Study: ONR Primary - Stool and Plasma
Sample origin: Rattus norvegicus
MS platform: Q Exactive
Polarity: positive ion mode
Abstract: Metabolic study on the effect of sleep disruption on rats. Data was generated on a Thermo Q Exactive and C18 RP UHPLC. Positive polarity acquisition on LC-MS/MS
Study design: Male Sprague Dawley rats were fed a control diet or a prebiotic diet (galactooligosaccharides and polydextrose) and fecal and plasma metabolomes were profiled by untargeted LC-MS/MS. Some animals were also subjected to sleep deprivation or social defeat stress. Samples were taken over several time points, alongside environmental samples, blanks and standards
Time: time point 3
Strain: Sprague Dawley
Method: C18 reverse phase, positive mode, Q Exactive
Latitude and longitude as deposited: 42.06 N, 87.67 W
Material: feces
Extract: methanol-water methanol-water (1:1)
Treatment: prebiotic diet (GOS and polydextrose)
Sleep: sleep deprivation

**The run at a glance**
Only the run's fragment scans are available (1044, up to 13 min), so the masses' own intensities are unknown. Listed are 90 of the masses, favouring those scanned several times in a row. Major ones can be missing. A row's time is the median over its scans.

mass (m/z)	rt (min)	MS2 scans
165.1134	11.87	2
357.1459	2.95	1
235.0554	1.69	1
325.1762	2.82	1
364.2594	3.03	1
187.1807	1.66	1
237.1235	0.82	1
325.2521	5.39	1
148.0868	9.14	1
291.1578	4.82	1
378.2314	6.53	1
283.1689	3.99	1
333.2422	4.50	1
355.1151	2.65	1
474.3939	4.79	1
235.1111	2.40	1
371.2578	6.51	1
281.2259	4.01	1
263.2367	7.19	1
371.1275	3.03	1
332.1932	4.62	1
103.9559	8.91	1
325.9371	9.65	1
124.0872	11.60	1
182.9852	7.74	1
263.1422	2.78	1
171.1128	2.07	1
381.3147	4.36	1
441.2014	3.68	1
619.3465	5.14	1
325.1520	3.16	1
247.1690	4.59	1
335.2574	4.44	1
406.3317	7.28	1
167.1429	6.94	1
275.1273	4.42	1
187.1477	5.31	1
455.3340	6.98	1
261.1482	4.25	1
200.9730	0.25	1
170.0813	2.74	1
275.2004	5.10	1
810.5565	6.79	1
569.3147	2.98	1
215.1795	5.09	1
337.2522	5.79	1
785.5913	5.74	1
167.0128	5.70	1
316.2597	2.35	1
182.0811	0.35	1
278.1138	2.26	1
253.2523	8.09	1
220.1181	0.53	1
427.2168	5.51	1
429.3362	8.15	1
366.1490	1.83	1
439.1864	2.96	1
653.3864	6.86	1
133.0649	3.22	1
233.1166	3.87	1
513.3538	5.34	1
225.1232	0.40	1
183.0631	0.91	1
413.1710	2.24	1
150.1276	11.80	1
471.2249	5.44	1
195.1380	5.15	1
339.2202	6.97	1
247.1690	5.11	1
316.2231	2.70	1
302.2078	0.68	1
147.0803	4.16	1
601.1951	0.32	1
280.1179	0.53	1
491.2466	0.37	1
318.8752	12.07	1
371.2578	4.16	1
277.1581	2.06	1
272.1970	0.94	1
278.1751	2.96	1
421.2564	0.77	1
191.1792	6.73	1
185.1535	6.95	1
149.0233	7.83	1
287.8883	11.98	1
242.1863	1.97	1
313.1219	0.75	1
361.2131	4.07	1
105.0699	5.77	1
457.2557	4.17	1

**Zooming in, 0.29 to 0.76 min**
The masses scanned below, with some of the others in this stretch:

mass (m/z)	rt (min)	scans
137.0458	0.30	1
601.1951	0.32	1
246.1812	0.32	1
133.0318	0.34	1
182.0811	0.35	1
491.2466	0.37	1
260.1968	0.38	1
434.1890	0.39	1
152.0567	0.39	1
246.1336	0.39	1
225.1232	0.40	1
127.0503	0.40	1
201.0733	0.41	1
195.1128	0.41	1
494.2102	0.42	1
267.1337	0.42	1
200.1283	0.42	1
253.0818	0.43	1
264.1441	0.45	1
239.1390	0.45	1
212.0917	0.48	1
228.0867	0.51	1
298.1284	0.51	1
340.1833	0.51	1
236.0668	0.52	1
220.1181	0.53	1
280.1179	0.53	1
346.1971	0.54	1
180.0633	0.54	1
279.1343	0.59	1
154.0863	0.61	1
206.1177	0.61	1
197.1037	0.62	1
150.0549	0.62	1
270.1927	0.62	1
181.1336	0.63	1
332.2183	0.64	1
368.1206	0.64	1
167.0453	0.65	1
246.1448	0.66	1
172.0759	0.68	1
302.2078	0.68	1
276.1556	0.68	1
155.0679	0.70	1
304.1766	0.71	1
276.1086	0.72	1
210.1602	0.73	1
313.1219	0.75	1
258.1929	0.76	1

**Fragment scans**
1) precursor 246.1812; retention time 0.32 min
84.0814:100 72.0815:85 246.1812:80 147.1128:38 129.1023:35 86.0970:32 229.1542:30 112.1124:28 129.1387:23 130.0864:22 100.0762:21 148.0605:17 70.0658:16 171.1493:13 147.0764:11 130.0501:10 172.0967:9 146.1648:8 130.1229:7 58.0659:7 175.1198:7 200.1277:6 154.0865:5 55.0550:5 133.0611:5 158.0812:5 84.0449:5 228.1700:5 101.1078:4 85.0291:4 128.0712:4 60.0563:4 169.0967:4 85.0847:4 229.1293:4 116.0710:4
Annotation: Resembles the [M+H]+ spectrum of Lysyl-Isoleucine (CCC(C)C(NC(=O)C(N)CCCCN)C(=O)O, m/z 260.1969); the precursor differs by -CH2. That gives C11H23N3O3 ([M+H]+). The scaffold is a hypothesis.
Peak assignments:
55.0550 C4H7+
58.0659 C3H8N+
70.0658 C4H8N+
72.0815 C4H10N+
84.0449 C4H6NO+
84.0814 C5H10N+
85.0291 C4H5O2+
86.0970 C5H12N+
100.0762 C5H10NO+
101.1078 C5H13N2+
116.0710 C5H10NO2+
129.1023 C6H13N2O+
130.0501 C5H8NO3+
130.0864 C6H12NO2+
133.0611 C4H9N2O3+
147.0764 C5H11N2O3+ (loss of C6H13N)
147.1128 C6H15N2O2+ (loss of C5H9NO)
229.1542 C11H21N2O3+ (loss of NH3)
246.1812 C11H24N3O3+ (precursor)

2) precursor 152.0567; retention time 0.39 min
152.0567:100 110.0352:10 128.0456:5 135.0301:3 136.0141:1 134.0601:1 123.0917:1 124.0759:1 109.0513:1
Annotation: The ion is C5H6N5O+. Likely class: Imidazopyrimidines.
Peak assignments:
109.0513 C4H5N4+ (loss of HNCO)
110.0352 C4H4N3O+ (loss of CH2N2)
135.0301 C5H3N4O+ (loss of NH3)
152.0567 C5H6N5O+ (precursor)

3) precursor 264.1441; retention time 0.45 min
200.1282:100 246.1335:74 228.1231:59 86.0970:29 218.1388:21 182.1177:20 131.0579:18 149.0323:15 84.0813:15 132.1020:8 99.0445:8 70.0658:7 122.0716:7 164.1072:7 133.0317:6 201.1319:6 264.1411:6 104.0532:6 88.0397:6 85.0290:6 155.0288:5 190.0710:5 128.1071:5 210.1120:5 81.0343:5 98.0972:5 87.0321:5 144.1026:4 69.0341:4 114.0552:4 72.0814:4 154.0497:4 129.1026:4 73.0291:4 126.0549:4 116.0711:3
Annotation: C11H22NO6+; most likely C11H21NO6 as [M+H]+. No structure assigned.
Chance of each structure for C11H21NO6 [M+H]+:
CC(C)CC(NCC(=O)C(O)C(O)CO)C(=O)O: 19%
CC(C)CC(NCC1(O)OCC(O)C1O)C(=O)O (in silico): 6%
not listed: 75%
Peak assignments:
69.0341 C4H5O+
70.0658 C4H8N+
81.0343 C5H5O+
84.0813 C5H10N+
85.0290 C4H5O2+
86.0970 C5H12N+
88.0397 C3H6NO2+
98.0972 C6H12N+
99.0445 C5H7O2+
128.1071 C7H14NO+
132.1020 C6H14NO2+
144.1026 C7H14NO2+
164.1072 C10H14NO+
182.1177 C10H16NO2+
190.0710 C7H12NO5+ (loss of C4H10O)
200.1282 C10H18NO3+ (loss of CH2O2 + H2O)
210.1120 C11H16NO3+ (loss of 3 H2O)
218.1388 C10H20NO4+ (loss of CH2O2)
228.1231 C11H18NO4+ (loss of 2 H2O)
246.1335 C11H20NO5+ (loss of H2O)

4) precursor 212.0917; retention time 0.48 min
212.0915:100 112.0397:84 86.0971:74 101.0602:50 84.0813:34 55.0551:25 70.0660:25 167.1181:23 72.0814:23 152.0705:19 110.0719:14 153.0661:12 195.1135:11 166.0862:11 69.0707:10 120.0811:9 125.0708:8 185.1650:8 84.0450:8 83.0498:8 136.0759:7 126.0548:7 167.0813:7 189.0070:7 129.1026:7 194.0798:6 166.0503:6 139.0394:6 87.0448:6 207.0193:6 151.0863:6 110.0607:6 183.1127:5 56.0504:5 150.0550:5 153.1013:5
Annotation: C10H14NO4+; most likely C10H13NO4 as [M+H]+. No structure assigned.
Peak assignments:
55.0551 C4H7+
56.0504 C3H6N+
69.0707 C5H9+
70.0660 C4H8N+
72.0814 C4H10N+
83.0498 C5H7O+
84.0450 C4H6NO+
84.0813 C5H10N+
87.0448 C4H7O2+
101.0602 C5H9O2+
110.0607 C6H8NO+
112.0397 C5H6NO2+
120.0811 C8H10N+ (loss of C2H4O4)
126.0548 C6H8NO2+ (loss of C4H6O2)
136.0759 C8H10NO+ (loss of C2H4O3)
139.0394 C7H7O3+ (loss of C3H7NO)
150.0550 C8H8NO2+ (loss of C2H6O2)
152.0705 C8H10NO2+ (loss of C2H4O2)
166.0503 C8H8NO3+ (loss of C2H6O)
166.0862 C9H12NO2+ (loss of CH2O2)
212.0915 C10H14NO4+ (precursor)

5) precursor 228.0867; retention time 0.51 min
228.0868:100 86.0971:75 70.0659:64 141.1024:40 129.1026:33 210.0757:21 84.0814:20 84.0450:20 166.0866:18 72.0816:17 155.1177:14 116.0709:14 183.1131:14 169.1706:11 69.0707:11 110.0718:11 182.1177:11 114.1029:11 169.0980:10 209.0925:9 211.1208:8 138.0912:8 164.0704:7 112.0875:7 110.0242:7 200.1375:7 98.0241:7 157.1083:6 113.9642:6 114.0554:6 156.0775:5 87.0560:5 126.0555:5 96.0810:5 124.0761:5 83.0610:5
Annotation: Best ion formula, uncertain: C10H14NO5+.

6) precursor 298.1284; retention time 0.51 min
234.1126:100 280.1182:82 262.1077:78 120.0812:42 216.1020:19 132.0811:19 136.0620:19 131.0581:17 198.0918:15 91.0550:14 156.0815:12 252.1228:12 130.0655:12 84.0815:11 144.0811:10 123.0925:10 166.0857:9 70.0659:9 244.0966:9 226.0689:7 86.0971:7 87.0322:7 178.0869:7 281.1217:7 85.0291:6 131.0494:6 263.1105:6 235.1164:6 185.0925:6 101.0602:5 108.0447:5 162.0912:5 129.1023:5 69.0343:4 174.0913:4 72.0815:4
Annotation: C14H20NO6+; most likely C14H19NO6 as [M+H]+. No structure assigned.
Chance of each structure for C14H19NO6 [M+H]+:
O=C(O)C(Cc1ccccc1)NCC1(O)OCC(O)C1O: 24%
O=C(O)C(Cc1ccccc1)NCC(=O)C(O)C(O)CO: 19%
not listed: 57%
Peak assignments:
69.0343 C4H5O+
70.0659 C4H8N+
72.0815 C4H10N+
84.0815 C5H10N+
85.0291 C4H5O2+
86.0971 C5H12N+
91.0550 C7H7+
101.0602 C5H9O2+
108.0447 C6H6NO+
120.0812 C8H10N+
130.0655 C9H8N+
131.0494 C9H7O+
132.0811 C9H10N+
144.0811 C10H10N+
156.0815 C11H10N+
162.0912 C10H12NO+
166.0857 C9H12NO2+
174.0913 C11H12NO+
178.0869 C10H12NO2+
198.0918 C13H12NO+
216.1020 C13H14NO2+
234.1126 C13H16NO3+ (loss of CH2O2 + H2O)
244.0966 C14H14NO3+ (loss of 3 H2O)
252.1228 C13H18NO4+ (loss of CH2O2)
262.1077 C14H16NO4+ (loss of 2 H2O)
280.1182 C14H18NO5+ (loss of H2O)

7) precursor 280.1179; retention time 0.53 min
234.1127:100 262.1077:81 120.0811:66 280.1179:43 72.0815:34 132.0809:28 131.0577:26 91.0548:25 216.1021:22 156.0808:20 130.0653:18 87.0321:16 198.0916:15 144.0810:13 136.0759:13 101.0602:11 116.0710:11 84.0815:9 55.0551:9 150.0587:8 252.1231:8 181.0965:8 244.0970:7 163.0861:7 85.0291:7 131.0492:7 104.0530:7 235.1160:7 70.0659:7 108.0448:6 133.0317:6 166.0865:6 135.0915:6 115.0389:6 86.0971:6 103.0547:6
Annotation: Comes out with scan 6, and the two masses fit one molecule, C14H19NO6, as [M+H]+ there and [M+H-H2O]+ here. That would make the ion C14H18NO5+.
Peak assignments:
55.0551 C4H7+
70.0659 C4H8N+
72.0815 C4H10N+
84.0815 C5H10N+
85.0291 C4H5O2+
86.0971 C5H12N+
91.0548 C7H7+
101.0602 C5H9O2+
103.0547 C8H7+
108.0448 C6H6NO+
115.0389 C5H7O3+
116.0710 C5H10NO2+
120.0811 C8H10N+
130.0653 C9H8N+
131.0492 C9H7O+
132.0809 C9H10N+
136.0759 C8H10NO+
144.0810 C10H10N+
156.0808 C11H10N+
166.0865 C9H12NO2+
198.0916 C13H12NO+
216.1021 C13H14NO2+ (loss of CH2O2 + H2O)
234.1127 C13H16NO3+ (loss of CH2O2)
244.0970 C14H14NO3+ (loss of 2 H2O)
252.1231 C13H18NO4+ (loss of CO)
262.1077 C14H16NO4+ (loss of H2O)
280.1179 C14H18NO5+ (precursor)

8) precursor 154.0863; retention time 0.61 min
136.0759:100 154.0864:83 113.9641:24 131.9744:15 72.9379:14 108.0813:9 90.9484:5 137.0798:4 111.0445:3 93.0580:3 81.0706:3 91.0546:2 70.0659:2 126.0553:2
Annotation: The ion is C8H12NO2+.
Peak assignments:
108.0813 C7H10N+ (loss of CH2O2)
136.0759 C8H10NO+ (loss of H2O)
154.0864 C8H12NO2+ (precursor)

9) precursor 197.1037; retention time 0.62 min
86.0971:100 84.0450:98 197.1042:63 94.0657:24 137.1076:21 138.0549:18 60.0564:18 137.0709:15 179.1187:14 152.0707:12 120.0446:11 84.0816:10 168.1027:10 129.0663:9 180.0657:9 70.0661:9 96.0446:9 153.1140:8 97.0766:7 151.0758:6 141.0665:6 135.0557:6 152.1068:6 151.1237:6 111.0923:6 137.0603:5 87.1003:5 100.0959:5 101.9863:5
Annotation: Best ion formula, uncertain: C8H13N4O2+.
Peak assignments:
70.0661 C4H8N+
84.0450 C4H6NO+
84.0816 C5H10N+
86.0971 C5H12N+
94.0657 C6H8N+
96.0446 C5H6NO+
97.0766 C5H9N2+
111.0923 C6H11N2+ (loss of C2H2N2O2)
120.0446 C7H6NO+ (loss of CH7N3O)
129.0663 C5H9N2O2+ (loss of C3H4N2)
135.0557 C7H7N2O+ (loss of CH6N2O)
137.0709 C7H9N2O+ (loss of CH4N2O)
138.0549 C7H8NO2+ (loss of CH5N3)
141.0665 C6H9N2O2+ (loss of C2H4N2)
153.1140 C7H13N4+ (loss of CO2)
197.1042 C8H13N4O2+ (precursor)

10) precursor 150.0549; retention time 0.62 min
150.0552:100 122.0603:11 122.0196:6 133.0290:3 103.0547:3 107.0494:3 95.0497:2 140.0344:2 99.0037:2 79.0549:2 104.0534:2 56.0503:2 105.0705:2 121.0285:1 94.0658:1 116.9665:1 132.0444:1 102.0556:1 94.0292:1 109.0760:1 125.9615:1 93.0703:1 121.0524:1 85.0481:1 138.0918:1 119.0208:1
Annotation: The ion is C8H8NO2+.
Peak assignments:
79.0549 C6H7+ (loss of C2HNO2)
94.0292 C5H4NO+ (loss of C3H4O)
94.0658 C6H8N+ (loss of C2O2)
95.0497 C6H7O+ (loss of C2HNO)
107.0494 C7H7O+ (loss of HNCO)
121.0285 C7H5O2+ (loss of CH3N)
122.0603 C7H8NO+ (loss of CO)
132.0444 C8H6NO+ (loss of H2O)
133.0290 C8H5O2+ (loss of NH3)
150.0552 C8H8NO2+ (precursor)

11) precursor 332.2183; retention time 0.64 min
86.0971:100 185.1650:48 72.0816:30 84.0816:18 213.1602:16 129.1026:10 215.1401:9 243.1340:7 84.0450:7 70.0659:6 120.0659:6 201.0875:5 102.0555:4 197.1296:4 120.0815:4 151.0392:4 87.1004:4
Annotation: C15H30N3O5+; most likely C15H29N3O5 as [M+H]+. No structure assigned.
Chance of each structure for C15H29N3O5 [M+H]+:
Leu-Val-Thr, CC(C)CC(N)C(=O)NC(C(=O)NC(C(=O)O)C(C)O)C(C)C: 9%
Ile-Val-Thr, CCC(C)C(N)C(=O)NC(C(=O)NC(C(=O)O)C(C)O)C(C)C: 3%
not listed: 88%
Peak assignments:
70.0659 C4H8N+
72.0816 C4H10N+
84.0450 C4H6NO+
84.0816 C5H10N+
86.0971 C5H12N+
102.0555 C4H8NO2+
120.0659 C4H10NO3+
120.0815 C8H10N+
129.1026 C6H13N2O+
151.0392 C8H7O3+
185.1650 C10H21N2O+
197.1296 C10H17N2O2+
201.0875 C8H13N2O4+
213.1602 C11H21N2O2+
215.1401 C10H19N2O3+
243.1340 C11H19N2O4+ (loss of C4H11NO)

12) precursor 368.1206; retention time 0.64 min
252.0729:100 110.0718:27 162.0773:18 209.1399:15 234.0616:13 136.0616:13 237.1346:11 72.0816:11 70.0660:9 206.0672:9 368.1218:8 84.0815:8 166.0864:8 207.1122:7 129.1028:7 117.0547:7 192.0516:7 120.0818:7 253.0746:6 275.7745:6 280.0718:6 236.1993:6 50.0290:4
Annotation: C14H18N5O7+; most likely C14H17N5O7 as [M+H]+. No structure assigned.
Chance of each structure for C14H17N5O7 [M+H]+:
O=C(O)CC(Nc1ncnc2c1ncn2C1CC(O)C(CO)O1)C(=O)O (in silico): 22%
not listed: 78%
Peak assignments:
70.0660 C4H8N+
72.0816 C4H10N+
84.0815 C5H10N+
110.0718 C5H8N3+
117.0547 C5H9O3+
120.0818 C8H10N+
129.1028 C6H13N2O+
166.0864 C9H12NO2+
206.0672 C8H8N5O2+
234.0616 C8H12NO7+
237.1346 C11H17N4O2+
252.0729 C9H10N5O4+
368.1218 C14H18N5O7+ (precursor)

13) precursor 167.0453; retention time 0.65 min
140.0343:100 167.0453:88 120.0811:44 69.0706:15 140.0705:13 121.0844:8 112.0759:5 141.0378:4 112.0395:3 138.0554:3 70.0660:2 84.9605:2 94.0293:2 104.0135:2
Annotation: C7H7N2O3+; most likely C7H6N2O3 as [M+H]+. No structure assigned. Likely class: Pyridines and derivatives.
Peak assignments:
140.0343 C6H6NO3+ (loss of HCN)
167.0453 C7H7N2O3+ (precursor)

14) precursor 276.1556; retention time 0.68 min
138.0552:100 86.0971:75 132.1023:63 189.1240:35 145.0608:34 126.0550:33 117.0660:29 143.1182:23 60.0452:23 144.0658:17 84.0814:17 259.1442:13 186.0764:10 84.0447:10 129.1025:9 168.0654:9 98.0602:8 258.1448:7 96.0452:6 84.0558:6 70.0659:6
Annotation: C11H22N3O5+; most likely C11H21N3O5 as [M+H]+. No structure assigned. Likely class: Carboxylic acids and derivatives. A better scan would help confirm this.
Chance of each structure for C11H21N3O5 [M+H]+:
Ser-Gly-Leu, CC(C)CC(NC(=O)CNC(=O)C(N)CO)C(=O)O: 23%
Ser-Gly-Ile, CCC(C)C(NC(=O)CNC(=O)C(N)CO)C(=O)O: 7%
not listed: 70%
Peak assignments:
60.0452 C2H6NO+
70.0659 C4H8N+
84.0447 C4H6NO+
84.0558 C3H6N3+
84.0814 C5H10N+
86.0971 C5H12N+
96.0452 C5H6NO+
98.0602 C5H8NO+
117.0660 C4H9N2O2+
126.0550 C6H8NO2+
129.1025 C6H13N2O+
132.1023 C6H14NO2+
138.0552 C7H8NO2+
143.1182 C7H15N2O+
144.0658 C6H10NO3+
145.0608 C5H9N2O3+
168.0654 C8H10NO3+
186.0764 C8H12NO4+ (loss of C3H10N2O)
189.1240 C8H17N2O3+ (loss of C3H5NO2)
258.1448 C11H20N3O4+ (loss of H2O)

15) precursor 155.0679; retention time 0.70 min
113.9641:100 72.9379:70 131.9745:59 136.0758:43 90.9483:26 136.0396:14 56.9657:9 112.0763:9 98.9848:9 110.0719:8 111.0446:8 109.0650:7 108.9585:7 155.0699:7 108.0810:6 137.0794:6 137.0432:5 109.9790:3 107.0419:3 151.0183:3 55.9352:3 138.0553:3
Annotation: Low-mass fragments fit 111.0446 C6H7O2+.

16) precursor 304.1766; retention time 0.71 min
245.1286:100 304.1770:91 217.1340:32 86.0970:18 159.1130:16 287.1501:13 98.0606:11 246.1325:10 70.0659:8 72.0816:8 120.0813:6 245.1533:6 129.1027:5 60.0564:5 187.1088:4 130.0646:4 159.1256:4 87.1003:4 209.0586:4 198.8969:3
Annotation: The ion is C15H22N5O2+.
Peak assignments:
70.0659 C4H8N+
72.0816 C4H10N+
86.0970 C5H12N+
98.0606 C5H8NO+
120.0813 C8H10N+
129.1027 C6H13N2O+
130.0646 C9H8N+
159.1130 C7H15N2O2+
217.1340 C13H17N2O+ (loss of C2H5N3O)
245.1286 C14H17N2O2+ (loss of CH5N3)
287.1501 C15H19N4O2+ (loss of NH3)
304.1770 C15H22N5O2+ (precursor)

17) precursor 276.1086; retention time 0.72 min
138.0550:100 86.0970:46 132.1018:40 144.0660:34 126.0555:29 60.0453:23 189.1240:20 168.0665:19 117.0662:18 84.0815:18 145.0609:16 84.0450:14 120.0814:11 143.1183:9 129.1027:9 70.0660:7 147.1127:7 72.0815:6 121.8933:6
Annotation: The ion is C11H18NO7+. Likely class: Organooxygen compounds.
Peak assignments:
60.0453 C2H6NO+
70.0660 C4H8N+
72.0815 C4H10N+
84.0450 C4H6NO+
84.0815 C5H10N+
86.0970 C5H12N+
120.0814 C8H10N+
126.0555 C6H8NO2+
132.1018 C6H14NO2+
138.0550 C7H8NO2+
144.0660 C6H10NO3+
168.0665 C8H10NO3+

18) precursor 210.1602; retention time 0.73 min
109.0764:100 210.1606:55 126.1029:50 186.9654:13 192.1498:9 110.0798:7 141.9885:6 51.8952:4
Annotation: C11H20N3O+; most likely C11H19N3O as [M+H]+. No structure assigned.
Peak assignments:
109.0764 C6H9N2+
126.1029 C6H12N3+ (loss of C5H8O)
192.1498 C11H18N3+ (loss of H2O)
210.1606 C11H20N3O+ (precursor)

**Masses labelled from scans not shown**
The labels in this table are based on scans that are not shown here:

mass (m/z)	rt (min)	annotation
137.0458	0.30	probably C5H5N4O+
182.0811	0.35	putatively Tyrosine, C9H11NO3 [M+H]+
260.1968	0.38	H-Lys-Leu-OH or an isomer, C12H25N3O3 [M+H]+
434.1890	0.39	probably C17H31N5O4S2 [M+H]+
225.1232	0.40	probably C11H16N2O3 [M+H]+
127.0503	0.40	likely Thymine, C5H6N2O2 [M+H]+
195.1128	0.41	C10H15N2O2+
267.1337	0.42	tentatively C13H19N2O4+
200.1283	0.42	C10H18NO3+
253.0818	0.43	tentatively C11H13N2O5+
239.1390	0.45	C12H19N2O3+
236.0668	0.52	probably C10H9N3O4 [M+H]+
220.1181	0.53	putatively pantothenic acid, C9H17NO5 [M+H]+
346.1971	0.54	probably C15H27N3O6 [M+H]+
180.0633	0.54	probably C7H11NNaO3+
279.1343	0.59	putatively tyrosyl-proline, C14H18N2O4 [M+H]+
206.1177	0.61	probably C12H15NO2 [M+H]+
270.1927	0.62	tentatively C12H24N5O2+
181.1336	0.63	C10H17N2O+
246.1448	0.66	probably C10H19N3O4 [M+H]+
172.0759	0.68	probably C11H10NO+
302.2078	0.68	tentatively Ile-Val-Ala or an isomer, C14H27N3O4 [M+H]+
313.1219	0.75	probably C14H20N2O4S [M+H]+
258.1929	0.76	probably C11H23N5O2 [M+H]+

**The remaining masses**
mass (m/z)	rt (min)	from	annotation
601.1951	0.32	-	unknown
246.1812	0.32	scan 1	probably C11H23N3O3 [M+H]+
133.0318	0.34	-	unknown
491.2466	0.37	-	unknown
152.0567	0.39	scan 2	C5H6N5O+
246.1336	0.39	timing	probably [M+H-H2O]+ of the molecule that gives 264.1441 (C11H21NO6)
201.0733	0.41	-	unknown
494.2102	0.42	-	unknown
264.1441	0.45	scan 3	probably C11H21NO6 [M+H]+
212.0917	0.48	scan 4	probably C10H13NO4 [M+H]+
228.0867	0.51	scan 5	tentatively C10H14NO5+
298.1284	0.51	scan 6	probably C14H19NO6 [M+H]+
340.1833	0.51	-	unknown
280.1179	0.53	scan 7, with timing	probably [M+H-H2O]+ of the molecule that gives 298.1284 (C14H19NO6)
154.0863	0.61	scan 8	C8H12NO2+
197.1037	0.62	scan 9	tentatively C8H13N4O2+
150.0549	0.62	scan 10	C8H8NO2+
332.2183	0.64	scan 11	probably C15H29N3O5 [M+H]+
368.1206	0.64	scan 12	probably C14H17N5O7 [M+H]+
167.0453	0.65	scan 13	probably C7H6N2O3 [M+H]+
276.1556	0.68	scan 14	probably C11H21N3O5 [M+H]+
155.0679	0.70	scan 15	unknown
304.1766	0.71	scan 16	C15H22N5O2+
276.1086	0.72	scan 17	C11H18NO7+
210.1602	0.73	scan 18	probably C11H19N3O [M+H]+

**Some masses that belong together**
- At 0.45 min, 2 masses probably come from one molecule, C11H21NO6: 264.1441 [M+H]+ and 246.1336 [M+H-H2O]+.
- At 0.51 min, 2 masses probably come from one molecule, C14H19NO6: 298.1284 [M+H]+ and 280.1179 [M+H-H2O]+.